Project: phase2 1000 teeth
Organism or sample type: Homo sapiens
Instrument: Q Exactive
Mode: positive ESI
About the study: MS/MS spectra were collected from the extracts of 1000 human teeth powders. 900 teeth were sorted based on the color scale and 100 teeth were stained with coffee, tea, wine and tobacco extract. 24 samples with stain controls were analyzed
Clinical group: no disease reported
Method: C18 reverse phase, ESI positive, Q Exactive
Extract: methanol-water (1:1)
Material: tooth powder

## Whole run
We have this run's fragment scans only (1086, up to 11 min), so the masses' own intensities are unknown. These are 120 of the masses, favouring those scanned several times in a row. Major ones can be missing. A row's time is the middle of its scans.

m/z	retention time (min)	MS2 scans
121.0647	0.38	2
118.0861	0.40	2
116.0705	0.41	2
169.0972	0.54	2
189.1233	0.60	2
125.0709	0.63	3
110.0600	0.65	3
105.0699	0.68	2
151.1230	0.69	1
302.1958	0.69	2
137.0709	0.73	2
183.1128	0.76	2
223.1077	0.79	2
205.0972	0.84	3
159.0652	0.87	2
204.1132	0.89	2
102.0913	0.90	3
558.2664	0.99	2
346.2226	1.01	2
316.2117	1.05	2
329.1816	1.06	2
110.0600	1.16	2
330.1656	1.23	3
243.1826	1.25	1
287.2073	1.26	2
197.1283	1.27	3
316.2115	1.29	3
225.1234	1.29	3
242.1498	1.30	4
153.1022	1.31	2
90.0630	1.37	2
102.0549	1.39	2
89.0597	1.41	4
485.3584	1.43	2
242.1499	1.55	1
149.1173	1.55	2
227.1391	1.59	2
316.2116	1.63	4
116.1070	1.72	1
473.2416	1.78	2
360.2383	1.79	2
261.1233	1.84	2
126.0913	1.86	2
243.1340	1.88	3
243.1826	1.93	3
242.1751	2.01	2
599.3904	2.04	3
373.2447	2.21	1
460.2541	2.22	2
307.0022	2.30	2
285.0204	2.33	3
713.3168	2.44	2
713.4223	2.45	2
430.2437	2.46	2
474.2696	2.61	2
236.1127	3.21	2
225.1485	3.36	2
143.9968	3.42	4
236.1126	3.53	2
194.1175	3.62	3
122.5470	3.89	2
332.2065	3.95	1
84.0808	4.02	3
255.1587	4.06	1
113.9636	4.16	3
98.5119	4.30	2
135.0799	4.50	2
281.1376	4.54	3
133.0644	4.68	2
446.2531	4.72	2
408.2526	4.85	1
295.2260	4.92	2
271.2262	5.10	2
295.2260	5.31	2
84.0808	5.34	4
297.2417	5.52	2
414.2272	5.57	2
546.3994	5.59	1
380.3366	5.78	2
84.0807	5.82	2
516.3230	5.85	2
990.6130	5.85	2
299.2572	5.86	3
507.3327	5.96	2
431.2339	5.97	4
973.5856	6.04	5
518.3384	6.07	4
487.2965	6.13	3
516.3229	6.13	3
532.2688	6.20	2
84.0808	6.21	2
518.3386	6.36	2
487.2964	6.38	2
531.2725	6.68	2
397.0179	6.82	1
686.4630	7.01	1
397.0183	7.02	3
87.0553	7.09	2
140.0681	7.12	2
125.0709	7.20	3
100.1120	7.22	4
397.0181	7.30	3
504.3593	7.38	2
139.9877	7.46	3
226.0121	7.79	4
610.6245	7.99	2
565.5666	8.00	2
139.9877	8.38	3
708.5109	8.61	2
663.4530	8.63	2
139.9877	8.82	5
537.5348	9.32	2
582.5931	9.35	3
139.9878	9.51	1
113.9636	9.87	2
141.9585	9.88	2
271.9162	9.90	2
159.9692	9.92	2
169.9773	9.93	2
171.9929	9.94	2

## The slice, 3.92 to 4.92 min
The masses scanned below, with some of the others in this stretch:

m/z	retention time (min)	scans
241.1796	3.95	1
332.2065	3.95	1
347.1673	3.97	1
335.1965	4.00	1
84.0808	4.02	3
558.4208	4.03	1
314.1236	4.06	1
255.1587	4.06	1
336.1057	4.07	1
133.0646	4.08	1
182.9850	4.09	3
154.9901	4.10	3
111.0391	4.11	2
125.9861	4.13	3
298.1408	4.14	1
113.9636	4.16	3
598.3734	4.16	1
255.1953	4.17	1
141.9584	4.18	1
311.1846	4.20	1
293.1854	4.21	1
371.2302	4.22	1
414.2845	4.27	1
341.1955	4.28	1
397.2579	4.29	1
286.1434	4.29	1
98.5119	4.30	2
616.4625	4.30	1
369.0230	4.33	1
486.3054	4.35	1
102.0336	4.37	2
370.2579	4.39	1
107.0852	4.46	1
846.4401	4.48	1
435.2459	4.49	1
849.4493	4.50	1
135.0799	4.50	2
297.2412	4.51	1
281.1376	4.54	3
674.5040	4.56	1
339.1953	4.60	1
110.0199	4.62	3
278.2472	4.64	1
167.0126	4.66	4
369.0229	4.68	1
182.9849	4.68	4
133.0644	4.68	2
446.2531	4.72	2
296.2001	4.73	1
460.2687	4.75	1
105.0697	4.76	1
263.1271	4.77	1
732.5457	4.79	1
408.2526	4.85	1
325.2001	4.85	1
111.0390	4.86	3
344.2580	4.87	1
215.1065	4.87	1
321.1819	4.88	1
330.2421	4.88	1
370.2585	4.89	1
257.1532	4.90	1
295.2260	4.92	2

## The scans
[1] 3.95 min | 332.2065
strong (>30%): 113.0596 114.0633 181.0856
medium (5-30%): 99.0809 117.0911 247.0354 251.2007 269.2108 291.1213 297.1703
Tentative composition C16H30NO6+.
Annotated peaks: 297.1703 = C16H25O5+ loss of H2O + NH3; 181.0856 = C10H13O3+; 117.0911 = C6H13O2+; 113.0596 = C6H9O2+; 99.0809 = C6H11O+

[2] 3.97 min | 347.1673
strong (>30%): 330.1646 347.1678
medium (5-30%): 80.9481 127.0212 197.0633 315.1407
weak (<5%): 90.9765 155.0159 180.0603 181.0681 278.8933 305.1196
Losses from the precursor: CH4O to 315.1407. Formula candidates: C20H27O3S+ 0.43. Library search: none.

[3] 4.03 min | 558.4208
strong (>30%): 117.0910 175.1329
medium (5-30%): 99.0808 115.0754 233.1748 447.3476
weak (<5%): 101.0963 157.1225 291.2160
Tentatively PPG (9), CC(O)COC(C)COC(C)COC(C)COC(C)COC(C)COC(C)COC(C)COC(C)CO (C27H56O10, [M+NH4]+). Class: Organooxygen compounds.
Annotated peaks: 233.1748 = C12H25O4+; 175.1329 = C9H19O3+; 157.1225 = C9H17O2+; 117.0910 = C6H13O2+; 115.0754 = C6H11O2+; 101.0963 = C6H13O+; 99.0808 = C6H11O+
Structure candidates for C27H56O10 [M+NH4]+, most likely first: PPG (9), CC(O)COC(C)COC(C)COC(C)COC(C)COC(C)COC(C)COC(C)COC(C)CO, p=0.67; not listed, p=0.33

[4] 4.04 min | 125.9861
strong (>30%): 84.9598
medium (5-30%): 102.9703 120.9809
Reads as calcium adduct ion (CaC3H4NO2+).

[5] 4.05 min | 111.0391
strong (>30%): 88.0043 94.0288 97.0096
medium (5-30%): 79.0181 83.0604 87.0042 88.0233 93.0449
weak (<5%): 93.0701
Formula: undetermined. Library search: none.

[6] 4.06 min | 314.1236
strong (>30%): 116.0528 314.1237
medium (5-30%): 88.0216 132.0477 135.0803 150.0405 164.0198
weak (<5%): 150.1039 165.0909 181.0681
Formula candidates: C15H24NO2S2+ 0.80. Top candidate: [M+H]+ of C15H23NO2S2. Under C15H24NO2S2+: assigned product ions: 181.0681 C10H13OS+, 165.0909 C10H13O2+, 164.0198 C5H10NOS2+, 150.0405 C5H12NS2+, 135.0803 C9H11O+, 132.0477 C5H10NOS+, 116.0528 C5H10NS+, 88.0216 C3H6NS+. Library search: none.

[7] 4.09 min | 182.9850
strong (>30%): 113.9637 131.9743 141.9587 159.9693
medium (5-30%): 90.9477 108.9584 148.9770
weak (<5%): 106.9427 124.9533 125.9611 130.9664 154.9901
Reads as iron adduct ion (FeC5H7N2O2+).

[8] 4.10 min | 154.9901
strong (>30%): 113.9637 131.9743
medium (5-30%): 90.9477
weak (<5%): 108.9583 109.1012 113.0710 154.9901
Reads as inorganic or metal-containing ion.

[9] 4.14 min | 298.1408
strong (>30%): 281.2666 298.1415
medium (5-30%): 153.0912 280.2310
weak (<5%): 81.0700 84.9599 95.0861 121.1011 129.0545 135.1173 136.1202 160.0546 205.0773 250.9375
The ion is C16H21NNaO3+. This ion alone may not settle the call.

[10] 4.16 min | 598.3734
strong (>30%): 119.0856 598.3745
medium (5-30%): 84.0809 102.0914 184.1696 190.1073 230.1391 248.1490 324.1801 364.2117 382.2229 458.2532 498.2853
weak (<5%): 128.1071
Formula candidates: C35H52NO7+ 0.75. Under C35H52NO7+: peaks explained: 498.2853 C29H40NO6+, 458.2532 C26H36NO6+, 382.2229 C20H32NO6+, 364.2117 C20H30NO5+, 324.1801 C17H26NO5+, 248.1490 C11H22NO5+, 230.1391 C11H20NO4+, 190.1073 C8H16NO4+, 184.1696 C11H22NO+, 119.0856 C9H11+. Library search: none.

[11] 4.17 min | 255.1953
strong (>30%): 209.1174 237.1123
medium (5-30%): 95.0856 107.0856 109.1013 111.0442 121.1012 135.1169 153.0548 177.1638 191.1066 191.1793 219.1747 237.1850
Likely formula C15H26O3 ([M+H]+, ion C15H27O3+). Some main peaks are unassigned, so the spectrum may be mixed.

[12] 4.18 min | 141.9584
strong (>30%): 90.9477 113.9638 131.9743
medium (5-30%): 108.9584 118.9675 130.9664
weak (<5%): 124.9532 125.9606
Reads as inorganic or metal-containing ion.

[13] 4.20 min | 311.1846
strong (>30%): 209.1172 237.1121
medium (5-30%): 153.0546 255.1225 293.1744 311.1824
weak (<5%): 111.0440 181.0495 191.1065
Likely formula C17H26O5 ([M+H]+, ion C17H27O5+).
Annotated peaks: 311.1824 = C17H27O5+ precursor; 293.1744 = C17H25O4+ loss of H2O; 255.1225 = C13H19O5+ loss of C4H8; 237.1121 = C13H17O4+ loss of C4H10O; 209.1172 = C12H17O3+; 191.1065 = C12H15O2+; 181.0495 = C9H9O4+; 153.0546 = C8H9O3+

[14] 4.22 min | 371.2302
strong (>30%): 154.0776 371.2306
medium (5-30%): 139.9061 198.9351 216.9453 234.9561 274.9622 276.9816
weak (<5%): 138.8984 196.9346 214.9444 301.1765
Tentative composition C20H32N2NaO3+. This ion alone may not settle the call.

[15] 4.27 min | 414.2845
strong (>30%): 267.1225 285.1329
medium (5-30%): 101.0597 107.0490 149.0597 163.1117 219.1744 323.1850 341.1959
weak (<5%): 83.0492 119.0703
The ion is C22H40NO6+. Some main peaks are unassigned, so the spectrum may be mixed.

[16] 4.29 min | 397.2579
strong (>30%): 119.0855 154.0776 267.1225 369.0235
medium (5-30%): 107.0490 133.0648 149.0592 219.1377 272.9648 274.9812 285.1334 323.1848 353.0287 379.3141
The ion is C22H37O6+.
Annotated peaks: 323.1848 = C18H27O5+ loss of C4H10O; 285.1334 = C14H21O6+; 267.1225 = C14H19O5+; 219.1377 = C14H19O2+; 154.0776 = C12H10+•; 149.0592 = C9H9O2+; 133.0648 = C9H9O+; 119.0855 = C9H11+; 107.0490 = C7H7O+

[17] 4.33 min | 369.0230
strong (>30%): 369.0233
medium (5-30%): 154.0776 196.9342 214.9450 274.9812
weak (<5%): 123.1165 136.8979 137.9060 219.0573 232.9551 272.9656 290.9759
Reads as inorganic or metal-containing ion.

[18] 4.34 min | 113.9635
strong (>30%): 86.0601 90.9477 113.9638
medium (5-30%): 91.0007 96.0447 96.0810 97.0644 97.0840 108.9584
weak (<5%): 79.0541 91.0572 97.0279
Formula: undetermined. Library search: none.

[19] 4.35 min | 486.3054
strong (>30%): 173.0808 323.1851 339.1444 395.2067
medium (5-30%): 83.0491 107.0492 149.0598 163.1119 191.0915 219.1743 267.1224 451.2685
Likely formula C25H40O8 ([M+NH4]+, ion C25H44NO8+).
Annotated peaks: 451.2685 = C25H39O7+ loss of H2O + NH3; 323.1851 = C18H27O5+; 267.1224 = C14H19O5+; 219.1743 = C15H23O+; 191.0915 = C8H15O5+; 173.0808 = C8H13O4+; 163.1119 = C11H15O+; 149.0598 = C9H9O2+; 107.0492 = C7H7O+; 83.0491 = C5H7O+

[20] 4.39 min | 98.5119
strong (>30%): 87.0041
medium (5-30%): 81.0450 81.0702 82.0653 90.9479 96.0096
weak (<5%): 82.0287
Formula: undetermined. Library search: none.

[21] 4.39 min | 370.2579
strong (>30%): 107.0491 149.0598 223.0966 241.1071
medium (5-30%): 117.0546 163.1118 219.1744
The ion is C20H36NO5+.
Annotated peaks: 241.1071 = C12H17O5+; 219.1744 = C15H23O+; 163.1118 = C11H15O+; 149.0598 = C9H9O2+; 117.0546 = C5H9O3+; 107.0491 = C7H7O+

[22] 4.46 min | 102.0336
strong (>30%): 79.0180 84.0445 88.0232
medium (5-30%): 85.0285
Formula: undetermined. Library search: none.

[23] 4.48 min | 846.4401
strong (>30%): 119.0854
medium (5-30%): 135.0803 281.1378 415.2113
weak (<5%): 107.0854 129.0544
Tentative composition C48H64NO12+. This ion alone may not settle the call.
Annotated peaks: 415.2113 = C24H31O6+; 281.1378 = C15H21O5+; 135.0803 = C9H11O+; 119.0854 = C9H11+; 107.0854 = C8H11+

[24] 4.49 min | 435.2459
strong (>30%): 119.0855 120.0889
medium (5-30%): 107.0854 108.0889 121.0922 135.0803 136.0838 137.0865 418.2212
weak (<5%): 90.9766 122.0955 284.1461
Low-mass fragments fit 135.0803 C9H11O+, 119.0855 C9H11+, 107.0854 C8H11+. Formula: undetermined. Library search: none.

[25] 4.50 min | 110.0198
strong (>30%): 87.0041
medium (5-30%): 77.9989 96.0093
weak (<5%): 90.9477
Reads as inorganic or metal-containing ion. This scan alone may not settle the call.

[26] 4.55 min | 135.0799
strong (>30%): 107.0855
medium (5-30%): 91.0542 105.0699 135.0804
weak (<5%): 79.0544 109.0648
Likely formula C9H10O ([M+H]+, ion C9H11O+).
Annotated peaks: 135.0804 = C9H11O+ precursor; 109.0648 = C7H9O+ loss of C2H2; 107.0855 = C8H11+ loss of CO; 105.0699 = C8H9+ loss of CH2O; 91.0542 = C7H7+ loss of C2H4O
Structure candidates for C9H10O [M+H]+, most likely first: 3,4-Dimethylbenzaldehyde, Cc1ccc(C=O)cc1C, p=0.15; 2,4-Dimethylbenzaldehyde, Cc1ccc(C=O)c(C)c1, p=0.07; 3,5-Dimethylbenzaldehyde, Cc1cc(C)cc(C=O)c1, p=0.04; not listed, p=0.74

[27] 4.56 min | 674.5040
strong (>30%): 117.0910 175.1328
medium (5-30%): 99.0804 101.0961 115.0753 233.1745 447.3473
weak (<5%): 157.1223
[M+NH4]+ of C33H68O12, probably PPG (11), CC(O)COC(C)COC(C)COC(C)COC(C)COC(C)COC(C)COC(C)COC(C)COC(C)COC(C)CO. Class: Organooxygen compounds.
Annotated peaks: 233.1745 = C12H25O4+; 175.1328 = C9H19O3+; 157.1223 = C9H17O2+; 117.0910 = C6H13O2+; 115.0753 = C6H11O2+; 101.0961 = C6H13O+; 99.0804 = C6H11O+
Structure candidates for C33H68O12 [M+NH4]+, most likely first: PPG (11), CC(O)COC(C)COC(C)COC(C)COC(C)COC(C)COC(C)COC(C)COC(C)COC(C)COC(C)CO, p=0.71; not listed, p=0.29

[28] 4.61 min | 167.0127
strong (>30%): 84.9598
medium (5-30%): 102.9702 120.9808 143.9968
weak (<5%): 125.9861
Reads as inorganic or metal-containing ion.

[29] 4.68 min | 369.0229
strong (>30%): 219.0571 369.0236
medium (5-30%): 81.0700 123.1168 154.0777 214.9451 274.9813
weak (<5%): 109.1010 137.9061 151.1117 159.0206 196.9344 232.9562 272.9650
Reads as inorganic or metal-containing ion. This scan alone may not settle the call.

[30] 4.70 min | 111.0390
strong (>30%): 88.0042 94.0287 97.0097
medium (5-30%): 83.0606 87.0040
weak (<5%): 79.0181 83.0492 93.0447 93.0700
Formula: undetermined. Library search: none.

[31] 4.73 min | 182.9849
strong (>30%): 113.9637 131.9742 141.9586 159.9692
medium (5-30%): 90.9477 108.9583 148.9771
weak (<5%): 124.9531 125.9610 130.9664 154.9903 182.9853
Reads as iron adduct ion (FeC5H7N2O2+).

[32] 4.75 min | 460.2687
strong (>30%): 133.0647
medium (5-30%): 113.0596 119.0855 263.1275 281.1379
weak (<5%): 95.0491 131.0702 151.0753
Tentative composition C26H38NO6+.
Annotated peaks: 281.1379 = C15H21O5+; 263.1275 = C15H19O4+; 133.0647 = C9H9O+; 119.0855 = C9H11+; 113.0596 = C6H9O2+

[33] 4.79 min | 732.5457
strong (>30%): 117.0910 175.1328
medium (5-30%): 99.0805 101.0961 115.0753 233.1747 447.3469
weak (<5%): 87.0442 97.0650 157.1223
[M+NH4]+ of C36H74O13, probably PPG (12), CC(O)COC(C)COC(C)COC(C)COC(C)COC(C)COC(C)COC(C)COC(C)COC(C)COC(C)COC(C)CO. Class: Organooxygen compounds.
Annotated peaks: 233.1747 = C12H25O4+; 175.1328 = C9H19O3+; 157.1223 = C9H17O2+; 117.0910 = C6H13O2+; 115.0753 = C6H11O2+; 101.0961 = C6H13O+; 99.0805 = C6H11O+; 97.0650 = C6H9O+
Structure candidates for C36H74O13 [M+NH4]+, most likely first: PPG (12), CC(O)COC(C)COC(C)COC(C)COC(C)COC(C)COC(C)COC(C)COC(C)COC(C)COC(C)COC(C)CO, p=0.89; not listed, p=0.11

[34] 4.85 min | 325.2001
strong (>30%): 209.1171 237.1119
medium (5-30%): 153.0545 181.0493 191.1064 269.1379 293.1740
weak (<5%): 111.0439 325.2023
Likely formula C18H28O5 ([M+H]+, ion C18H29O5+).
Annotated peaks: 325.2023 = C18H29O5+ precursor; 293.1740 = C17H25O4+ loss of CH4O; 269.1379 = C14H21O5+ loss of C4H8; 237.1119 = C13H17O4+ loss of C5H12O; 209.1171 = C12H17O3+; 191.1064 = C12H15O2+; 181.0493 = C9H9O4+; 153.0545 = C8H9O3+; 111.0439 = C6H7O2+

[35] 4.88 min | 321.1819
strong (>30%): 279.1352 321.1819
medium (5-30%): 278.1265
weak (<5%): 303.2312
Likely formula C18H20N6 ([M+H]+, ion C18H21N6+). This scan alone may not settle the call.
Annotated peaks: 321.1819 = C18H21N6+ precursor; 279.1352 = C15H15N6+ loss of C3H6

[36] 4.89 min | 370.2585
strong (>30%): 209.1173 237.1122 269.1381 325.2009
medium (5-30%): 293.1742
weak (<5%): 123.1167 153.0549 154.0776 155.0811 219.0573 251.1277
Tentative composition C20H36NO5+.
Annotated peaks: 325.2009 = C18H29O5+ loss of C2H7N; 293.1742 = C17H25O4+; 269.1381 = C14H21O5+; 209.1173 = C12H17O3+; 153.0549 = C8H9O3+

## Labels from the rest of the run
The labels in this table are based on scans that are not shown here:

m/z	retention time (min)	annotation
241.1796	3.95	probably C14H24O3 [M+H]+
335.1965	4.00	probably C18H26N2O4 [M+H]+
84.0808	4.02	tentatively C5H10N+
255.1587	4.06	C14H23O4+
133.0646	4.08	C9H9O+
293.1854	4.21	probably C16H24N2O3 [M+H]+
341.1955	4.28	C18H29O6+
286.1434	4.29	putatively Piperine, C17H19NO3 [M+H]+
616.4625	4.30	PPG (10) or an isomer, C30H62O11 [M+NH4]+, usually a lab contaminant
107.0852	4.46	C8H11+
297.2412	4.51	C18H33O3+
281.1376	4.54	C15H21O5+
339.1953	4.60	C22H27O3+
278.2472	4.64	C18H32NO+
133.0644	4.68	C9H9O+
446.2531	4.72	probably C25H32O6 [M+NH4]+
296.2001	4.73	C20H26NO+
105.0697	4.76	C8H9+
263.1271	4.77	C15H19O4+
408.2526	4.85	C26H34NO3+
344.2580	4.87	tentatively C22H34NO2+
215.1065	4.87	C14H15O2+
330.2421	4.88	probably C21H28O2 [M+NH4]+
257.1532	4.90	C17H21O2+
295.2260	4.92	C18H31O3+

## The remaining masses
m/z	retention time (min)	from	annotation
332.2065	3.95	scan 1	tentatively C16H30NO6+
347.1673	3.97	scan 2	unknown
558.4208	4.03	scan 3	tentatively PPG (9), C27H56O10 [M+NH4]+, usually a lab contaminant
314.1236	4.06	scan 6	unknown
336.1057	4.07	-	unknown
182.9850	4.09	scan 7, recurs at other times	probably an iron adduct ion (perhaps background, or a peak's tail)
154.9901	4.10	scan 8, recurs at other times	probably an inorganic or metal-containing ion (perhaps background, or a peak's tail)
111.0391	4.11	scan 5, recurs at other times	unknown (perhaps background, or a peak's tail)
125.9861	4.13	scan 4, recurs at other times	probably a calcium adduct ion (perhaps background, or a peak's tail)
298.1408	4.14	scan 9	probably C16H21NNaO3+
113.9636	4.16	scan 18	unknown
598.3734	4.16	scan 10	unknown
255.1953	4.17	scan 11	probably C15H26O3 [M+H]+ (the spectrum may be mixed)
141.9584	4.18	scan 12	probably an inorganic or metal-containing ion
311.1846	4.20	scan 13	probably C17H26O5 [M+H]+
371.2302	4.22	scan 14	tentatively C20H32N2NaO3+
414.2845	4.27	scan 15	probably C22H40NO6+ (the spectrum may be mixed)
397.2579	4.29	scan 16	C22H37O6+
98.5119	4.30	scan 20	unknown
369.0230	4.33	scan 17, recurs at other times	probably an inorganic or metal-containing ion (perhaps background, or a peak's tail)
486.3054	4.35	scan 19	probably C25H40O8 [M+NH4]+
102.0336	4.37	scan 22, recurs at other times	unknown (perhaps background, or a peak's tail)
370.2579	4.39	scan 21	C20H36NO5+
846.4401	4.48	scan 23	tentatively C48H64NO12+
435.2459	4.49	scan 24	unknown
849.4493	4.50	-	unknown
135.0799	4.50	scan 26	probably C9H10O [M+H]+
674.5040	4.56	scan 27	likely PPG (11), C33H68O12 [M+NH4]+, usually a lab contaminant
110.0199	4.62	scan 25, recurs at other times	probably an inorganic or metal-containing ion (perhaps background, or a peak's tail)
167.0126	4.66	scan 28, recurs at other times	probably an inorganic or metal-containing ion (perhaps background, or a peak's tail)
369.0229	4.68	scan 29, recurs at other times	probably an inorganic or metal-containing ion (perhaps background, or a peak's tail)
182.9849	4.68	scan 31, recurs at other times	probably an iron adduct ion (perhaps background, or a peak's tail)
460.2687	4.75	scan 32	tentatively C26H38NO6+
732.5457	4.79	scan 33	likely PPG (12), C36H74O13 [M+NH4]+, usually a lab contaminant
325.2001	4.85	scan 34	probably C18H28O5 [M+H]+
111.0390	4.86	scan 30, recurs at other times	unknown (perhaps background, or a peak's tail)
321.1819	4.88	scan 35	probably C18H20N6 [M+H]+
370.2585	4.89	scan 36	tentatively C20H36NO5+